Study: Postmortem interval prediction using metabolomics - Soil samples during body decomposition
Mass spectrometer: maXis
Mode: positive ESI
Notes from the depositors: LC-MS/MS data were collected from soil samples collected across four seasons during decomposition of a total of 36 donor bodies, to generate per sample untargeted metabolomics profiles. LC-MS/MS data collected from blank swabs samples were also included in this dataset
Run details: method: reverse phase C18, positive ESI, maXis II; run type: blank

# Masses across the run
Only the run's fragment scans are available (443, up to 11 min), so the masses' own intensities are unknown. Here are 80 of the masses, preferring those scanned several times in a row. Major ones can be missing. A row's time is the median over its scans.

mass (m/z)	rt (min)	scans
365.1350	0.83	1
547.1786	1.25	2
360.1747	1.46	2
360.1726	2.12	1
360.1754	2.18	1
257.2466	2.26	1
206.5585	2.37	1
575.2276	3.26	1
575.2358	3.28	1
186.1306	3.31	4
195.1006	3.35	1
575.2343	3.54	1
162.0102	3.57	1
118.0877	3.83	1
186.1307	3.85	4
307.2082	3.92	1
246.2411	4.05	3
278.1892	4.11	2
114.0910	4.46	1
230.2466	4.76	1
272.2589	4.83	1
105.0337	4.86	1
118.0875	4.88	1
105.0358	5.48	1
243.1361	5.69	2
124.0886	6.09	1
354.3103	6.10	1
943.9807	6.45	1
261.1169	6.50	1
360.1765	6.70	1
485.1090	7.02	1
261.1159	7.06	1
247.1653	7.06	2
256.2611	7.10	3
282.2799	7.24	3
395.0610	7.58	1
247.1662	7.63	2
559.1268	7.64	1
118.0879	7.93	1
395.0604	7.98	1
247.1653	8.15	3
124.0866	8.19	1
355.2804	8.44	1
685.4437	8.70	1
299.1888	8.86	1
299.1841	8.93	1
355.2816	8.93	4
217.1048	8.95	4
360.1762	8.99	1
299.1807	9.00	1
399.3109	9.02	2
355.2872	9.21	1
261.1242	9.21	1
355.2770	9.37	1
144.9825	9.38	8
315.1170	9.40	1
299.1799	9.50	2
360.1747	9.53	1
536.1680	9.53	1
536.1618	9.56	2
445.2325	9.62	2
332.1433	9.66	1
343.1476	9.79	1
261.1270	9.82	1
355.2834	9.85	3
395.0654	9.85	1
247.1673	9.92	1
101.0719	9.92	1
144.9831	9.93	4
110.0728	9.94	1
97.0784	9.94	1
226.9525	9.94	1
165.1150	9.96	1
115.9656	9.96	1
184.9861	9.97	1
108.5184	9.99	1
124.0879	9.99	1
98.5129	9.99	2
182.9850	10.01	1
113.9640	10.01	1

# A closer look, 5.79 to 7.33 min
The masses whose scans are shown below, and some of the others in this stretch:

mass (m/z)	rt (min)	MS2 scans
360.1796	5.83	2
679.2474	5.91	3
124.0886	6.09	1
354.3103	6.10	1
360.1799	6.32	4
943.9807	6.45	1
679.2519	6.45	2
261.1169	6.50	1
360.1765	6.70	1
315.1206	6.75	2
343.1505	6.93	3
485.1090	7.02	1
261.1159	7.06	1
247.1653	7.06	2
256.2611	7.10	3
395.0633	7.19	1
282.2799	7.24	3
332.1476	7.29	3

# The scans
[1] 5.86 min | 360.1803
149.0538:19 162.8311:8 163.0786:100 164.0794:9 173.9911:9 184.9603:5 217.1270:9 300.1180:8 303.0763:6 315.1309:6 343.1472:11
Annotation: Composition C20H26NO5+; not identified further. This scan alone may not settle the call. Some main peaks are unassigned, so the spectrum may be mixed.

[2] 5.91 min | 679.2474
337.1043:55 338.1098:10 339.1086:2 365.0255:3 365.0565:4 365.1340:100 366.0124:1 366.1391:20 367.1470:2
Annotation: Best ion formula, uncertain: C38H40NaO10+. Another ion of the same compound would help confirm this.

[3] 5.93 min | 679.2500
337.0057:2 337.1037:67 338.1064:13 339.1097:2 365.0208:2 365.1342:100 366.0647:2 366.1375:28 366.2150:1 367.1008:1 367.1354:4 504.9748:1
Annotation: Best ion formula, uncertain: C38H40NaO10+. Another ion of the same compound would help confirm this.

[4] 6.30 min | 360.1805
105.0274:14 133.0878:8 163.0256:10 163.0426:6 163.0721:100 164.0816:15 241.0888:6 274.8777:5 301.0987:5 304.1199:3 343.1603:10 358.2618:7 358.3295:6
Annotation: Composition C20H26NO5+; not identified further. This scan alone may not settle the call. Some main peaks are unassigned, so the spectrum may be mixed.

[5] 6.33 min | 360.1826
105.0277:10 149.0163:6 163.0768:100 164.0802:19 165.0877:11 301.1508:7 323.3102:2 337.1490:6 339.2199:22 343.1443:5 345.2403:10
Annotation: Likely Di(propylene glycol) dibenzoate, CC(COCC(C)OC(=O)c1ccccc1)OC(=O)c1ccccc1 or a close isomer (C20H22O5, [M+NH4]+). Class: Benzene and substituted derivatives. This scan alone may not settle the call.
Peaks:
- 163.0768: C10H11O2+
Ranked candidates for C20H22O5 [M+NH4]+:
- Di(propylene glycol) dibenzoate, CC(COCC(C)OC(=O)c1ccccc1)OC(=O)c1ccccc1 46%
- 2-(2-benzoyloxypropoxy)propyl benzoate, CC(COC(=O)c1ccccc1)OCC(C)OC(=O)c1ccccc1 19%
- 2-(1-benzoyloxypropan-2-yloxy)propyl benzoate, CC(COC(=O)c1ccccc1)OC(C)COC(=O)c1ccccc1 9%
- 3-(3-benzoyloxypropoxy)propyl benzoate, O=C(OCCCOCCCOC(=O)c1ccccc1)c1ccccc1 8%
- none of these 18%

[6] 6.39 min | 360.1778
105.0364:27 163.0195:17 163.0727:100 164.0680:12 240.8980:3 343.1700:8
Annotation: Composition C20H26NO5+; not identified further. This scan alone may not settle the call. Some main peaks are unassigned, so the spectrum may be mixed.

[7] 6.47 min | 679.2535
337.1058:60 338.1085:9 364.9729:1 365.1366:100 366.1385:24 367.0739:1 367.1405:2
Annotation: Formula candidates: C33H43O15+ 0.33; C28H43N2O17+ 0.10; C31H44NaO15+ 0.10. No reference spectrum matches.

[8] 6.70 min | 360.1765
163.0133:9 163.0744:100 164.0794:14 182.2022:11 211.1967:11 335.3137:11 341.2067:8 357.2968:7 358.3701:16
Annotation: Likely Di(propylene glycol) dibenzoate, CC(COCC(C)OC(=O)c1ccccc1)OC(=O)c1ccccc1 or a close isomer (C20H22O5, [M+NH4]+). This scan alone may not settle the call.
Peaks:
- 163.0744: C10H11O2+
Ranked candidates for C20H22O5 [M+NH4]+:
- Di(propylene glycol) dibenzoate, CC(COCC(C)OC(=O)c1ccccc1)OC(=O)c1ccccc1 46%
- 2-(2-benzoyloxypropoxy)propyl benzoate, CC(COC(=O)c1ccccc1)OCC(C)OC(=O)c1ccccc1 19%
- 2-(1-benzoyloxypropan-2-yloxy)propyl benzoate, CC(COC(=O)c1ccccc1)OC(C)COC(=O)c1ccccc1 9%
- 3-(3-benzoyloxypropoxy)propyl benzoate, O=C(OCCCOCCCOC(=O)c1ccccc1)c1ccccc1 8%
- none of these 18%

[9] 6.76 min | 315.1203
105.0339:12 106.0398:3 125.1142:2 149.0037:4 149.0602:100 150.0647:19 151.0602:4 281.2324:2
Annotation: Likely Diethylene glycol dibenzoate, O=C(OCCOCCOC(=O)c1ccccc1)c1ccccc1 (C18H18O5, [M+H]+). This scan alone may not settle the call.
Peaks:
- 105.0339: C7H5O+ benzoyl
- 149.0602: C9H9O2+ (*CCOC(=O)c1ccccc1)
- 151.0602: C5H11O5+
Ranked candidates for C18H18O5 [M+H]+:
- Diethylene glycol dibenzoate, O=C(OCCOCCOC(=O)c1ccccc1)c1ccccc1 83%
- none of these 17%

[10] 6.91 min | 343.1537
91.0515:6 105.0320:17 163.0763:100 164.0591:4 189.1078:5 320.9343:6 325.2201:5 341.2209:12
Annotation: Likely Di(propylene glycol) dibenzoate, CC(COCC(C)OC(=O)c1ccccc1)OC(=O)c1ccccc1 (C20H22O5, [M+H]+).
Peaks:
- 105.0320: C7H5O+ benzoyl
- 163.0763: C10H11O2+ (*CC(C)OC(=O)c1ccccc1)
Ranked candidates for C20H22O5 [M+H]+:
- Di(propylene glycol) dibenzoate, CC(COCC(C)OC(=O)c1ccccc1)OC(=O)c1ccccc1 82%
- 2-(2-benzoyloxypropoxy)propyl benzoate, CC(COC(=O)c1ccccc1)OCC(C)OC(=O)c1ccccc1 8%
- none of these 10%

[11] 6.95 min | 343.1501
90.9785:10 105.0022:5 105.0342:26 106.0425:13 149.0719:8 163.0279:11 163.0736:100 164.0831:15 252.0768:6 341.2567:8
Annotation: Tentatively Di(propylene glycol) dibenzoate, CC(COCC(C)OC(=O)c1ccccc1)OC(=O)c1ccccc1 (C20H22O5, [M+H]+).
Peaks:
- 105.0342: C7H5O+
- 163.0736: C10H11O2+
Ranked candidates for C20H22O5 [M+H]+:
- Di(propylene glycol) dibenzoate, CC(COCC(C)OC(=O)c1ccccc1)OC(=O)c1ccccc1 59%
- 2-(2-benzoyloxypropoxy)propyl benzoate, CC(COC(=O)c1ccccc1)OCC(C)OC(=O)c1ccccc1 11%
- 3-(3-benzoyloxypropoxy)propyl benzoate, O=C(OCCCOCCCOC(=O)c1ccccc1)c1ccccc1 10%
- 2-(1-benzoyloxypropan-2-yloxy)propyl benzoate, CC(COC(=O)c1ccccc1)OC(C)COC(=O)c1ccccc1 9%
- none of these 11%

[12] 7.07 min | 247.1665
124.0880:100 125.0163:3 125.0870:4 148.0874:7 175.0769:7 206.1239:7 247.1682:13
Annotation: Best ion formula, uncertain: C12H19N6+. This scan alone may not settle the call.
Peaks:
- 124.0880: C6H10N3+
- 148.0874: C8H10N3+ (loss of C4H9N3)
- 247.1682: C12H19N6+ (precursor)

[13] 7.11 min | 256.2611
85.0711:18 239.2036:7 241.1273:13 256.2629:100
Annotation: Best ion formula, uncertain: C16H34NO+.

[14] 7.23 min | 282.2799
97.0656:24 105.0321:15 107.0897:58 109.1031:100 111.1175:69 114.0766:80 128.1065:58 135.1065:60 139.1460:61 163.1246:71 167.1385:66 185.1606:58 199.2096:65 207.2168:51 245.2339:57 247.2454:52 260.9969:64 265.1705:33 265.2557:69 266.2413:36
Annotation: Mass differences fit NH3 to 265.2557, H2O + NH3 to 247.2454. Fragments with one fitting formula: 111.1175 C8H15+. Formula: undetermined. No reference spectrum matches.

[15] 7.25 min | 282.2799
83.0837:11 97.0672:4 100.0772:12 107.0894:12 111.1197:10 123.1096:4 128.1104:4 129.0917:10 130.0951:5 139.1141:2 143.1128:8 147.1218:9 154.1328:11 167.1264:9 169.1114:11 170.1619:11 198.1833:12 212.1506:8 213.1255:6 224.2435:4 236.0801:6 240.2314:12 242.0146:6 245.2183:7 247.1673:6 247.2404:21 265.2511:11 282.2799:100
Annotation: C18H36NO+; most likely C18H35NO as [M+H]+. No structure assigned.

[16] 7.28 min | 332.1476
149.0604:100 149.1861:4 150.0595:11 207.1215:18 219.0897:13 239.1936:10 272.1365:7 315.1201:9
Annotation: C18H22NO5+; most likely C18H18O5 as [M+NH4]+. No structure assigned.
Peaks:
- 149.0604: C9H9O2+
- 315.1201: C18H19O5+ (loss of NH3)
Ranked candidates for C18H18O5 [M+NH4]+:
- Diethylene glycol dibenzoate, O=C(OCCOCCOC(=O)c1ccccc1)c1ccccc1 38%
- none of these 62%

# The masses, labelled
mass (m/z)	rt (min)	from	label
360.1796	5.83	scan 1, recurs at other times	probably C20H26NO5+ (the spectrum may be mixed) (perhaps background, or a peak's tail)
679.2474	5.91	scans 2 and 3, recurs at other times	tentatively C38H40NaO10+ (perhaps background, or a peak's tail)
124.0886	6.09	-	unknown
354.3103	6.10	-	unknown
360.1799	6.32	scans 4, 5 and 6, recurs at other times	likely Di(propylene glycol) dibenzoate or an isomer, C20H22O5 [M+NH4]+, usually a lab contaminant (perhaps background, or a peak's tail)
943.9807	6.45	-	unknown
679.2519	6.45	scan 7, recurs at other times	unknown (perhaps background, or a peak's tail)
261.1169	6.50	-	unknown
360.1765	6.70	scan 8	likely Di(propylene glycol) dibenzoate or an isomer, C20H22O5 [M+NH4]+, usually a lab contaminant
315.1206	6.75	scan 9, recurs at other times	likely Diethylene glycol dibenzoate, C18H18O5 [M+H]+, usually a lab contaminant (perhaps background, or a peak's tail)
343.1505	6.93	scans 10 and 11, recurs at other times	likely Di(propylene glycol) dibenzoate, C20H22O5 [M+H]+, usually a lab contaminant (perhaps background, or a peak's tail)
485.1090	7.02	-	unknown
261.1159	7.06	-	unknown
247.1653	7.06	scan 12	tentatively C12H19N6+
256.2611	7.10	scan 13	tentatively C16H34NO+
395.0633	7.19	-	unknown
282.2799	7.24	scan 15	probably C18H35NO [M+H]+
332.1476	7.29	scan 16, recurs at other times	probably C18H18O5 [M+NH4]+ (perhaps background, or a peak's tail)